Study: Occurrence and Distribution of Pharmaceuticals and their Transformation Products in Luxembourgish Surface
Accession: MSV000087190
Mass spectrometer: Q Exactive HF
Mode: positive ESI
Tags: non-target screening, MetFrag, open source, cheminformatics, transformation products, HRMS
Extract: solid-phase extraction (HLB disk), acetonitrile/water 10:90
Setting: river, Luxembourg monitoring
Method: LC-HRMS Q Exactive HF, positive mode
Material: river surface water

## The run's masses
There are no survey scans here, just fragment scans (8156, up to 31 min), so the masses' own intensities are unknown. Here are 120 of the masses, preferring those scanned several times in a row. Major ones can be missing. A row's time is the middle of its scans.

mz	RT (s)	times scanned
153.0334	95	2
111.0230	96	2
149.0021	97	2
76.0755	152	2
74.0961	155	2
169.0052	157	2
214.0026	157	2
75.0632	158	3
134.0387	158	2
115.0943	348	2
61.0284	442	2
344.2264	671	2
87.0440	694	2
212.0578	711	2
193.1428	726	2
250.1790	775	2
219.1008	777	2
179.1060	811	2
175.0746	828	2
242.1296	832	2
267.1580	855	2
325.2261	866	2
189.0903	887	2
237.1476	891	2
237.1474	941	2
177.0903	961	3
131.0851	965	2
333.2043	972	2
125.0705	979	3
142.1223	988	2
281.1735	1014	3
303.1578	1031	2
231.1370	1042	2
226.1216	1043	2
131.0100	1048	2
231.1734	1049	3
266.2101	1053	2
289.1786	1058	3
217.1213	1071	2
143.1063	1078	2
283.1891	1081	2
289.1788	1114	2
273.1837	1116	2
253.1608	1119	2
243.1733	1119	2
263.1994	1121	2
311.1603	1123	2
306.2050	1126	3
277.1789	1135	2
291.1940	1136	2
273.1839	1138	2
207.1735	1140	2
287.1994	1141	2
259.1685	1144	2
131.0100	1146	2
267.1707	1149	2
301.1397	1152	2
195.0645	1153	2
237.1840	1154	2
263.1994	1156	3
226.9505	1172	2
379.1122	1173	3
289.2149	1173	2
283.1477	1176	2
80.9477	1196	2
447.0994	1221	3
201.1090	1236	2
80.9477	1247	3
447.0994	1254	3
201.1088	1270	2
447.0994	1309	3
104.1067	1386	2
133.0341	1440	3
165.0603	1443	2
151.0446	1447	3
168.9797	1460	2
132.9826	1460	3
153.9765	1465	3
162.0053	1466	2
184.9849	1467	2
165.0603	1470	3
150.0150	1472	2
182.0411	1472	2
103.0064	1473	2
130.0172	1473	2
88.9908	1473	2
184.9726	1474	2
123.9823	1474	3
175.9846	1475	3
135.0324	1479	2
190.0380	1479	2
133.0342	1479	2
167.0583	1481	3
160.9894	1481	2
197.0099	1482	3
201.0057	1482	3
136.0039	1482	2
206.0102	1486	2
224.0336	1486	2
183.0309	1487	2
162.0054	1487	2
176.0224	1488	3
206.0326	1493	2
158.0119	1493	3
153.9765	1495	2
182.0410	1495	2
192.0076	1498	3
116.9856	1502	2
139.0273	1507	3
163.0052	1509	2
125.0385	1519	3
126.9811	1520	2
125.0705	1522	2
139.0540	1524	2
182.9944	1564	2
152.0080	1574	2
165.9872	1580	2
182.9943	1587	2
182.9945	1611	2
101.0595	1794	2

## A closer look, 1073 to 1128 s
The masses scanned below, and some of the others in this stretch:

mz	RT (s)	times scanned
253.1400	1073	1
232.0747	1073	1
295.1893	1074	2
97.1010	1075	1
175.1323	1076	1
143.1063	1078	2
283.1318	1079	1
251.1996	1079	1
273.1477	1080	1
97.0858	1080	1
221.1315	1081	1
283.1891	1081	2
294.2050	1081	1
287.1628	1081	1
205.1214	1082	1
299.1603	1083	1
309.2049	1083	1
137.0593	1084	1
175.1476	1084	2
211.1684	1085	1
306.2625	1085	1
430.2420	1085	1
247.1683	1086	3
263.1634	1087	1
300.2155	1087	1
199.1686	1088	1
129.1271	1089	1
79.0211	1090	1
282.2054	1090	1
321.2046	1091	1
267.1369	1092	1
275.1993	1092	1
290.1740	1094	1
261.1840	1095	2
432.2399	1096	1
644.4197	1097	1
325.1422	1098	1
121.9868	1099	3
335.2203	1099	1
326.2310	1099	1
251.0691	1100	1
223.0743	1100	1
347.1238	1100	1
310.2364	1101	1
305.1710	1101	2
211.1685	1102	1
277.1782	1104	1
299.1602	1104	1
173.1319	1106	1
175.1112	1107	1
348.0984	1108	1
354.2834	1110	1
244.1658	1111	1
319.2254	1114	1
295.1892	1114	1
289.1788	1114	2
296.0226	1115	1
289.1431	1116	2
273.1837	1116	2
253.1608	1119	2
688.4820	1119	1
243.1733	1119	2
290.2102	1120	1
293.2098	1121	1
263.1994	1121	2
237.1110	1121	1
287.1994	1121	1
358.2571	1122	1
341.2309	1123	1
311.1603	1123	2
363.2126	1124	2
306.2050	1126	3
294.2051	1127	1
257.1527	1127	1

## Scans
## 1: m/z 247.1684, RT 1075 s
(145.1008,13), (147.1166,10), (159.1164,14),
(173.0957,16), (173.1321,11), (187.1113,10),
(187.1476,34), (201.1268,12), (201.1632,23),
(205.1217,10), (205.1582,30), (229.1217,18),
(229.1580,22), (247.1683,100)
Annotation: Ion formula C16H23O2+; adduct and structure open.
Peak formulas, by exact mass:
- 145.1008 = C11H13+
- 147.1166 = C11H15+
- 159.1164 = C12H15+
- 173.0957 = C12H13O+
- 173.1321 = C13H17+
- 187.1113 = C13H15O+
- 187.1476 = C14H19+
- 201.1268 = C14H17O+
- 201.1632 = C15H21+
- 205.1217 = C13H17O2+
- 205.1582 = C14H21O+
- 229.1580 = C16H21O+
- 247.1683 = C16H23O2+ (precursor)

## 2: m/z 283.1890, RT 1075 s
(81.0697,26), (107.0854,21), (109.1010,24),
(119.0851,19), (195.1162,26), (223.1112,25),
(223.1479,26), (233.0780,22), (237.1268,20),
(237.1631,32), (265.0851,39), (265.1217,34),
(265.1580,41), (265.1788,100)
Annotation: Tentative composition C16H27O4+.
Peak formulas, by exact mass:
- 81.0697 = C6H9+
- 107.0854 = C8H11+
- 109.1010 = C8H13+
- 119.0851 = C9H11+
- 195.1162 = C15H15+
- 265.1788 = C16H25O3+

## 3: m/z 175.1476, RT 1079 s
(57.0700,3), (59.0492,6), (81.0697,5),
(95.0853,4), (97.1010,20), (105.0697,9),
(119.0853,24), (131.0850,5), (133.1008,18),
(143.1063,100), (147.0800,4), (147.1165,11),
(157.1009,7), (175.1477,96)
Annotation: Tentative composition C13H19+.

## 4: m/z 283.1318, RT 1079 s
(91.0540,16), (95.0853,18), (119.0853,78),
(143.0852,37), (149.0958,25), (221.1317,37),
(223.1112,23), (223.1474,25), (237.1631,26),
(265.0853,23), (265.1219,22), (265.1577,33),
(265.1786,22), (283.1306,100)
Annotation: Ion formula C18H19O3+; adduct and structure open.
Peak formulas, by exact mass:
- 91.0540 = C7H7+
- 95.0853 = C7H11+
- 119.0853 = C9H11+
- 143.0852 = C11H11+
- 149.0958 = C10H13O+
- 221.1317 = C17H17+
- 223.1112 = C16H15O+
- 265.1219 = C18H17O2+
- 283.1306 = C18H19O3+ (precursor)

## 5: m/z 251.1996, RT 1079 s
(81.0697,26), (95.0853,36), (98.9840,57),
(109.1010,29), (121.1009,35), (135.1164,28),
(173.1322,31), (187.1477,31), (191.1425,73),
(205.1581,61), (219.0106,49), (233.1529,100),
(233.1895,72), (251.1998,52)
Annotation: Ion C16H27O2+, likely [M+H]+ of C16H26O2; structure open.
Peak formulas, by exact mass:
- 81.0697 = C6H9+
- 95.0853 = C7H11+
- 109.1010 = C8H13+
- 121.1009 = C9H13+
- 135.1164 = C10H15+
- 173.1322 = C13H17+
- 187.1477 = C14H19+
- 191.1425 = C13H19O+
- 205.1581 = C14H21O+
- 233.1895 = C16H25O+
- 251.1998 = C16H27O2+ (precursor)

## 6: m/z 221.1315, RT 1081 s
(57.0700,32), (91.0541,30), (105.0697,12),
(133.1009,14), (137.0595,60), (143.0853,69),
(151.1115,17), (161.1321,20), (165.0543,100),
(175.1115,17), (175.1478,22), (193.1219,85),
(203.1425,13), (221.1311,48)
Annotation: Ion formula C17H17+; adduct and structure open. A better scan would help confirm this.

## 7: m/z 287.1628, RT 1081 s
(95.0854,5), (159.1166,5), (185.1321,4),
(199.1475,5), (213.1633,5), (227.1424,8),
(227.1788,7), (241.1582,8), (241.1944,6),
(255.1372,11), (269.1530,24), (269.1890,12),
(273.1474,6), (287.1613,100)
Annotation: Mass differences fit H2O to 269.1530, CH4O to 255.1372, CH2O2 to 241.1582, C2H4O2 to 227.1424. Small ions: 159.1166 C12H15+, 95.0854 C7H11+. No confident formula. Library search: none.

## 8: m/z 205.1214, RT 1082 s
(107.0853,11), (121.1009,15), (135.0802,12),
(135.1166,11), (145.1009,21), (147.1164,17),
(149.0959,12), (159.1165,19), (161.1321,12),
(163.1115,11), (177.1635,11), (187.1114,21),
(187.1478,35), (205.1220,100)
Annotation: Ion formula C13H17O2+; adduct and structure open.
Peak formulas, by exact mass:
- 107.0853 = C8H11+
- 121.1009 = C9H13+
- 135.0802 = C9H11O+
- 135.1166 = C10H15+
- 145.1009 = C11H13+
- 147.1164 = C11H15+
- 149.0959 = C10H13O+
- 159.1165 = C12H15+
- 161.1321 = C12H17+
- 163.1115 = C11H15O+
- 187.1114 = C13H15O+
- 205.1220 = C13H17O2+ (precursor)

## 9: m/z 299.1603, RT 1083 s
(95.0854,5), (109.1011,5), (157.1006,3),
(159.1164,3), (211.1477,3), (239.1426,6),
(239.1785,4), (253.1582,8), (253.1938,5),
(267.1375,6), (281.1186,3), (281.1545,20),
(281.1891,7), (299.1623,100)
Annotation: Tentative composition C17H24NaO3+. Another ion of the same compound would help confirm this.
Peak formulas, by exact mass:
- 95.0854 = C7H11+
- 109.1011 = C8H13+
- 157.1006 = C12H13+
- 159.1164 = C12H15+
- 211.1477 = C16H19+
- 239.1426 = C17H19O+
- 299.1623 = C17H24NaO3+ (precursor)

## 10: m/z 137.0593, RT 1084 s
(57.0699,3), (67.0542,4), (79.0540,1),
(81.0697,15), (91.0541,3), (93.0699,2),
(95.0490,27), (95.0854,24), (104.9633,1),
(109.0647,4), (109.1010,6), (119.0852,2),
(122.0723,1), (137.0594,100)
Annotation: Ion formula C8H9O2+; adduct and structure open.
Peak formulas, by exact mass:
- 67.0542 = C5H7+
- 79.0540 = C6H7+
- 81.0697 = C6H9+
- 91.0541 = C7H7+
- 93.0699 = C7H9+
- 95.0490 = C6H7O+
- 109.0647 = C7H9O+
- 137.0594 = C8H9O2+ (precursor)

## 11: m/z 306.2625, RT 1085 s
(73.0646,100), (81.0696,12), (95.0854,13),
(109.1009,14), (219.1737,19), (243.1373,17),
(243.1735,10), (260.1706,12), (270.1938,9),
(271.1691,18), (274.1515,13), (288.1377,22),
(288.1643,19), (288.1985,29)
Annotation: Tentative composition C16H36NO4+. A better scan would help confirm this.

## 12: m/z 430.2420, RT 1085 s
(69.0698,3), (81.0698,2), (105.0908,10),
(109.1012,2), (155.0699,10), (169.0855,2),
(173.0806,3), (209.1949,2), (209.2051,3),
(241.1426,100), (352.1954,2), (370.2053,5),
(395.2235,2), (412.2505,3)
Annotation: Tentatively CC(C)(COC(=O)C1CCCCC1C(=O)O)COC(=O)C1CCCCC1C(=O)O or a related isomer (C21H32O8, [M+NH4]+).
Candidates for C21H32O8 [M+NH4]+, with the chance of each:
- 0.39 CC(C)(COC(=O)C1CCCCC1C(=O)O)COC(=O)C1CCCCC1C(=O)O
- 0.61 something else
Peak formulas, by exact mass:
- 105.0908 = C5H13O2+
- 155.0699 = C8H11O3+
- 241.1426 = C13H21O4+

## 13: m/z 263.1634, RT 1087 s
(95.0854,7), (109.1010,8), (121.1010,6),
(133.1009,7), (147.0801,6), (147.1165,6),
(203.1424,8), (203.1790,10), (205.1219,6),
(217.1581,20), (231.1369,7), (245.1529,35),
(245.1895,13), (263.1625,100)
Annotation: Ion C16H23O3+, likely [M+H]+ of C16H22O3; structure open.
Peak formulas, by exact mass:
- 95.0854 = C7H11+
- 109.1010 = C8H13+
- 121.1010 = C9H13+
- 133.1009 = C10H13+
- 147.0801 = C10H11O+
- 147.1165 = C11H15+
- 203.1424 = C14H19O+
- 205.1219 = C13H17O2+
- 217.1581 = C15H21O+
- 231.1369 = C15H19O2+
- 245.1529 = C16H21O2+
- 263.1625 = C16H23O3+ (precursor)

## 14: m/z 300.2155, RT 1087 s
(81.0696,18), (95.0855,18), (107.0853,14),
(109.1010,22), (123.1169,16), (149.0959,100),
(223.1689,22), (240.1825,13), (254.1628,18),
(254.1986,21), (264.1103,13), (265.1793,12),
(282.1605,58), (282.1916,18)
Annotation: Tentative composition C16H30NO4+.
Peak formulas, by exact mass:
- 81.0696 = C6H9+
- 95.0855 = C7H11+
- 107.0853 = C8H11+
- 109.1010 = C8H13+
- 123.1169 = C9H15+
- 149.0959 = C10H13O+
- 223.1689 = C14H23O2+
- 265.1793 = C16H25O3+

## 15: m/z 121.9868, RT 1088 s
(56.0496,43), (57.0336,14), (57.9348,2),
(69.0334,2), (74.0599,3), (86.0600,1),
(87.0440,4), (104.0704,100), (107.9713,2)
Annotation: Likely inorganic or metal-containing ion. A better scan would help confirm this.

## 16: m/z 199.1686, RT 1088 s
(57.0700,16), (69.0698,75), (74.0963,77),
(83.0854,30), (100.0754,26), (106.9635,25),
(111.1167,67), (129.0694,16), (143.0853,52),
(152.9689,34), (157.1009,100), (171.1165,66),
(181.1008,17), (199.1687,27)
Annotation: Ion formula C12H23O2+; adduct and structure open.

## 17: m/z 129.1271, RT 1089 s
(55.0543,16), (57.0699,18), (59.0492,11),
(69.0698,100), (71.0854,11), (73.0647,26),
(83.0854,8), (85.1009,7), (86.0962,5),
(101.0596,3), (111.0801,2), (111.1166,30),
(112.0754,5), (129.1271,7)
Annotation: Ion formula C8H17O+; adduct and structure open.
Peak formulas, by exact mass:
- 55.0543 = C4H7+
- 57.0699 = C4H9+
- 59.0492 = C3H7O+
- 69.0698 = C5H9+
- 71.0854 = C5H11+
- 73.0647 = C4H9O+
- 83.0854 = C6H11+
- 85.1009 = C6H13+
- 111.1166 = C8H15+
- 129.1271 = C8H17O+ (precursor)

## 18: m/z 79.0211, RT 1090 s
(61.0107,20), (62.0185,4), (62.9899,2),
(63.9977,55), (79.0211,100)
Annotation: [M+H]+ of C2H6OS: Dimethyl sulfoxide, C[S+](C)[O-].
Candidates for C2H6OS [M+H]+, with the chance of each:
- 0.90 Dimethyl sulfoxide, C[S+](C)[O-]
- 0.10 something else
Peak formulas, by exact mass:
- 61.0107 = C2H5S+
- 79.0211 = C2H7OS+ (precursor)

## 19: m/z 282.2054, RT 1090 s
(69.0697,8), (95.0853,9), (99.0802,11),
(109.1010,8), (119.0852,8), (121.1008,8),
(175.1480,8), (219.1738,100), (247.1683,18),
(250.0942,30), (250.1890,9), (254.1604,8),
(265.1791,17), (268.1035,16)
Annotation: Ion formula C16H28NO3+; adduct and structure open.
Peak formulas, by exact mass:
- 69.0697 = C5H9+
- 95.0853 = C7H11+
- 99.0802 = C6H11O+
- 109.1010 = C8H13+
- 119.0852 = C9H11+
- 121.1008 = C9H13+
- 175.1480 = C13H19+
- 219.1738 = C15H23O+
- 247.1683 = C16H23O2+
- 265.1791 = C16H25O3+

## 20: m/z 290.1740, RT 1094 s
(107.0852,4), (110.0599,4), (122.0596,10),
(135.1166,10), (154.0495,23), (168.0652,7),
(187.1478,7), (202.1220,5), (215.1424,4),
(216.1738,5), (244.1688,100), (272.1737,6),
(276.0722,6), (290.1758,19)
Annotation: Ion formula C17H24NO3+; adduct and structure open.
Peak formulas, by exact mass:
- 107.0852 = C8H11+
- 122.0596 = C7H8NO+
- 135.1166 = C10H15+
- 154.0495 = C7H8NO3+
- 168.0652 = C8H10NO3+
- 187.1478 = C14H19+
- 202.1220 = C13H16NO+
- 215.1424 = C15H19O+
- 216.1738 = C15H22N+
- 244.1688 = C16H22NO+
- 290.1758 = C17H24NO3+ (precursor)

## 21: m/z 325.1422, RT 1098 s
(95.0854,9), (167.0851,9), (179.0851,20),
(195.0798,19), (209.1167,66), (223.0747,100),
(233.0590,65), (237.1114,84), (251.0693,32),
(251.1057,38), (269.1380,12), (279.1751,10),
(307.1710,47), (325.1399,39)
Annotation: Ion formula C20H21O4+; adduct and structure open.
Peak formulas, by exact mass:
- 95.0854 = C7H11+
- 167.0851 = C13H11+
- 179.0851 = C14H11+
- 195.0798 = C14H11O+
- 209.1167 = C12H17O3+
- 223.0747 = C15H11O2+
- 237.1114 = C13H17O4+
- 251.0693 = C16H11O3+
- 251.1057 = C17H15O2+
- 325.1399 = C20H21O4+ (precursor)

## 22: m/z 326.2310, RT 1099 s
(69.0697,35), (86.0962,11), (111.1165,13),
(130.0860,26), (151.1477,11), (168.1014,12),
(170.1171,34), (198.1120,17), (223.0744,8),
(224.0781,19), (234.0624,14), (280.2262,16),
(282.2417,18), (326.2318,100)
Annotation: Ion formula C18H32NO4+; adduct and structure open.
Peak formulas, by exact mass:
- 69.0697 = C5H9+
- 86.0962 = C5H12N+
- 111.1165 = C8H15+
- 130.0860 = C6H12NO2+
- 151.1477 = C11H19+
- 168.1014 = C9H14NO2+
- 170.1171 = C9H16NO2+
- 198.1120 = C10H16NO3+
- 280.2262 = C17H30NO2+
- 282.2417 = C17H32NO2+
- 326.2318 = C18H32NO4+ (precursor)

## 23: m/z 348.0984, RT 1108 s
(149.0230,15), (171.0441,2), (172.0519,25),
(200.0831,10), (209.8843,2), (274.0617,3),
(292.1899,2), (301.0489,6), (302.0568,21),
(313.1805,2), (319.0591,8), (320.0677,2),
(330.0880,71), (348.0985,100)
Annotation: Ion C18H19ClNO4+, likely [M+H]+ of C18H18ClNO4; structure open.
Candidates for C18H18ClNO4 [M+H]+, with the chance of each:
- 0.19 CCN(CC)c1ccc(C(=O)c2ccccc2C(=O)O)c(O)c1Cl (in silico)
- 0.04 CCN(CC)c1cc(O)c(C(=O)c2ccccc2C(=O)O)cc1Cl (in silico)
- 0.77 something else
Peak formulas, by exact mass:
- 149.0230 = C8H5O3+
- 172.0519 = C8H11ClNO+
- 200.0831 = C10H15ClNO+
- 302.0568 = C16H13ClNO3+
- 319.0591 = C16H14ClNO4+•
- 330.0880 = C18H17ClNO3+
- 348.0985 = C18H19ClNO4+ (precursor)

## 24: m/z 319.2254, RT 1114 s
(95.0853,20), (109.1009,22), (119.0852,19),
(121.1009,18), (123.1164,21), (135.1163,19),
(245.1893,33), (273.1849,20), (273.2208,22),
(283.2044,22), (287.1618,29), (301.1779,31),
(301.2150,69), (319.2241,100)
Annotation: Ion formula C20H31O3+; adduct and structure open.
Peak formulas, by exact mass:
- 95.0853 = C7H11+
- 109.1009 = C8H13+
- 119.0852 = C9H11+
- 121.1009 = C9H13+
- 123.1164 = C9H15+
- 135.1163 = C10H15+
- 245.1893 = C17H25O+
- 273.1849 = C18H25O2+
- 273.2208 = C19H29O+
- 283.2044 = C20H27O+
- 301.2150 = C20H29O2+
- 319.2241 = C20H31O3+ (precursor)

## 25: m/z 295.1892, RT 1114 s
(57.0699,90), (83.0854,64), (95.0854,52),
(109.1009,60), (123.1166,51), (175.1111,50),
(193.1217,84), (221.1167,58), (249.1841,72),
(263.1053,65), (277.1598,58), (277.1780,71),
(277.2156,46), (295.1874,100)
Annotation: Ion formula C17H27O4+; adduct and structure open.
Peak formulas, by exact mass:
- 57.0699 = C4H9+
- 83.0854 = C6H11+
- 95.0854 = C7H11+
- 109.1009 = C8H13+
- 123.1166 = C9H15+
- 175.1111 = C12H15O+
- 193.1217 = C12H17O2+
- 221.1167 = C13H17O3+
- 249.1841 = C16H25O2+
- 277.1780 = C17H25O3+
- 295.1874 = C17H27O4+ (precursor)

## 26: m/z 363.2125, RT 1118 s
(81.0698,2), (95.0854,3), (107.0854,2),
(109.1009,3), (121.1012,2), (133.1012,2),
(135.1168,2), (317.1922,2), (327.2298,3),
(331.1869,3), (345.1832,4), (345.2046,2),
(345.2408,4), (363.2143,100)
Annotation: Tentative composition C19H32NaO5+. Another ion of the same compound would help confirm this.
Peak formulas, by exact mass:
- 81.0698 = C6H9+
- 95.0854 = C7H11+
- 107.0854 = C8H11+
- 109.1009 = C8H13+
- 121.1012 = C9H13+
- 133.1012 = C10H13+
- 135.1168 = C10H15+
- 331.1869 = C18H28NaO4+
- 345.2046 = C19H30NaO4+
- 363.2143 = C19H32NaO5+ (precursor)

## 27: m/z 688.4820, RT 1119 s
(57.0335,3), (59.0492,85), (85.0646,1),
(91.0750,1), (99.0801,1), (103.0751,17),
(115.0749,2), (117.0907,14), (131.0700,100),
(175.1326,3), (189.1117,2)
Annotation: Ion C33H70NO13+, likely [M+NH4]+ of C33H66O13; structure open.
Candidates for C33H66O13 [M+NH4]+, with the chance of each:
- 0.10 CC(O)COC(C)COC(C)COC(C)COC(C)COC(C)COC(C)COC(C)COC(C)COC(C)COC(C)C(=O)O (in silico)
- 0.08 CC(O)COC(C)COC(C)COC(C)COC(C)COC(C)COC(C)COC(C)COC(C)COC(C)COCCC(=O)O
- 0.82 something else
Peak formulas, by exact mass:
- 59.0492 = C3H7O+
- 103.0751 = C5H11O2+
- 117.0907 = C6H13O2+
- 131.0700 = C6H11O3+

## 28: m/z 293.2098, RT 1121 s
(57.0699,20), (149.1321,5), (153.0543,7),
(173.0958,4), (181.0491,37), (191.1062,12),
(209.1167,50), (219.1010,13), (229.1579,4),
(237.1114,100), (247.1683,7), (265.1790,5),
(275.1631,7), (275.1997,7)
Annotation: Ion formula C18H29O3+; adduct and structure open. A better scan would help confirm this.

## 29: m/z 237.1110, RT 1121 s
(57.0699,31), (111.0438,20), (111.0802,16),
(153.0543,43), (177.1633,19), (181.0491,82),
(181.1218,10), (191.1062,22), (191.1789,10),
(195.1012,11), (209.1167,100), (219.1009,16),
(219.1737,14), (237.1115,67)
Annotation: Ion formula C13H17O4+; adduct and structure open.
Peak formulas, by exact mass:
- 57.0699 = C4H9+
- 111.0438 = C6H7O2+
- 111.0802 = C7H11O+
- 153.0543 = C8H9O3+
- 181.0491 = C9H9O4+
- 181.1218 = C11H17O2+
- 191.1062 = C12H15O2+
- 195.1012 = C11H15O3+
- 209.1167 = C12H17O3+
- 219.1009 = C13H15O3+
- 237.1115 = C13H17O4+ (precursor)

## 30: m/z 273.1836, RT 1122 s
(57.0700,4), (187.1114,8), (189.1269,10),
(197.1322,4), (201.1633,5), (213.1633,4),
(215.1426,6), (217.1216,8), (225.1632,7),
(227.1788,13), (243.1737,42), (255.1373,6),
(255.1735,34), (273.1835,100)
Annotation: Ion formula C18H25O2+; adduct and structure open.
Peak formulas, by exact mass:
- 57.0700 = C4H9+
- 187.1114 = C13H15O+
- 189.1269 = C13H17O+
- 197.1322 = C15H17+
- 201.1633 = C15H21+
- 213.1633 = C16H21+
- 215.1426 = C15H19O+
- 217.1216 = C14H17O2+
- 225.1632 = C17H21+
- 227.1788 = C17H23+
- 243.1737 = C17H23O+
- 255.1735 = C18H23O+
- 273.1835 = C18H25O2+ (precursor)

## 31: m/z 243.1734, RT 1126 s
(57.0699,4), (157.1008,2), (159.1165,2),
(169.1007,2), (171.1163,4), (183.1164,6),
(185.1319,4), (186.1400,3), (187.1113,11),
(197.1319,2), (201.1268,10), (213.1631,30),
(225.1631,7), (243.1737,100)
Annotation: Ion formula C17H23O+; adduct and structure open.
Peak formulas, by exact mass:
- 57.0699 = C4H9+
- 157.1008 = C12H13+
- 159.1165 = C12H15+
- 169.1007 = C13H13+
- 171.1163 = C13H15+
- 183.1164 = C14H15+
- 185.1319 = C14H17+
- 187.1113 = C13H15O+
- 197.1319 = C15H17+
- 201.1268 = C14H17O+
- 213.1631 = C16H21+
- 225.1631 = C17H21+
- 243.1737 = C17H23O+ (precursor)

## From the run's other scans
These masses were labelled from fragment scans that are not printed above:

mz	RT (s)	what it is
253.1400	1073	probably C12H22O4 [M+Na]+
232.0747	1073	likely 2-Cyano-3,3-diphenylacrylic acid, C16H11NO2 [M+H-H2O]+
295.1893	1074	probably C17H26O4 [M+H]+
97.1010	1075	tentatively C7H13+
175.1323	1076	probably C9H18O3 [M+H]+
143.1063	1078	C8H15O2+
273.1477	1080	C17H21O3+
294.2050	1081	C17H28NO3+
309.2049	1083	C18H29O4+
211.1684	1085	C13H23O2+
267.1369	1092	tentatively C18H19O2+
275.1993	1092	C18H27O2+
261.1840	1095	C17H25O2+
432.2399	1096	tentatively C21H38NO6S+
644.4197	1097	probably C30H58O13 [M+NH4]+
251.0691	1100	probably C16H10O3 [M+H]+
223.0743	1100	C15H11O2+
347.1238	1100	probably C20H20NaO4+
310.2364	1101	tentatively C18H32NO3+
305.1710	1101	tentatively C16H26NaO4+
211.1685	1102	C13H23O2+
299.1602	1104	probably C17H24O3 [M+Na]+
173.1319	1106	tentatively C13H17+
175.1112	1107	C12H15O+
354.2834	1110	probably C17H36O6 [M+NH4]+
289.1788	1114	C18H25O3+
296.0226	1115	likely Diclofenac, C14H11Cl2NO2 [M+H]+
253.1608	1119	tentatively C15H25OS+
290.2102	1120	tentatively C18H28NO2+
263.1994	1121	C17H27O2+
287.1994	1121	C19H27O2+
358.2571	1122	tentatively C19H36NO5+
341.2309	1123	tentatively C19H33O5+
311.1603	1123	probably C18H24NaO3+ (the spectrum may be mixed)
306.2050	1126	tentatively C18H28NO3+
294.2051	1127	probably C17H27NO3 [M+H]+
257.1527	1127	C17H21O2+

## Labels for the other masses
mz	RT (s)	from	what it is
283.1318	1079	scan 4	C18H19O3+
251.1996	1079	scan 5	probably C16H26O2 [M+H]+
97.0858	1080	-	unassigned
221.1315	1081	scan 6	probably C17H17+
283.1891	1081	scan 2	tentatively C16H27O4+
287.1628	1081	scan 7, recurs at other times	unassigned (perhaps background, or a peak's tail)
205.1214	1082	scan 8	C13H17O2+
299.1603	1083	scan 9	tentatively C17H24NaO3+
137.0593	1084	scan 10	C8H9O2+
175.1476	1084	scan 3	tentatively C13H19+
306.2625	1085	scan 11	tentatively C16H36NO4+
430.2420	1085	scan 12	tentatively CC(C)(COC(=O)C1CCCCC1C(=O)O)COC(=O)C1CCCCC1C(=O)O or an isomer, C21H32O8 [M+NH4]+
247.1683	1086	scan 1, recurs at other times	C16H23O2+ (perhaps background, or a peak's tail)
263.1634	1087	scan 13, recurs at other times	probably C16H22O3 [M+H]+ (perhaps background, or a peak's tail)
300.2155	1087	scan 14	tentatively C16H30NO4+
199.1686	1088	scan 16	probably C12H23O2+
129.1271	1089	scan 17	C8H17O+
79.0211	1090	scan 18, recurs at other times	Dimethyl sulfoxide, C2H6OS [M+H]+, usually a lab contaminant (perhaps background, or a peak's tail)
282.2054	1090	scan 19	C16H28NO3+
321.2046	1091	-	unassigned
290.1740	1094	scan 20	C17H24NO3+
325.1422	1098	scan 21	C20H21O4+
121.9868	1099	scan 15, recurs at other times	probably an inorganic or metal-containing ion (perhaps background, or a peak's tail)
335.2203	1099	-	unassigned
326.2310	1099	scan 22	C18H32NO4+
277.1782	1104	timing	probably [M+H]+ of the molecule that gives 299.1602 (C17H24O3)
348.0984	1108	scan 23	probably C18H18ClNO4 [M+H]+
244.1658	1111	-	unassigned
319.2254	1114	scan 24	C20H31O3+
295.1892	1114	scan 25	C17H27O4+
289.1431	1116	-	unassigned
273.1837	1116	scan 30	C18H25O2+
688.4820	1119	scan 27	probably C33H66O13 [M+NH4]+
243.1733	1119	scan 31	C17H23O+
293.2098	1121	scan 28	probably C18H29O3+
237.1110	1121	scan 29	C13H17O4+
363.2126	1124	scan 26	tentatively C19H32NaO5+

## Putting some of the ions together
- At 1104 s, 2 masses probably come from one molecule, C17H24O3: 299.1602 [M+Na]+ and 277.1782 [M+H]+.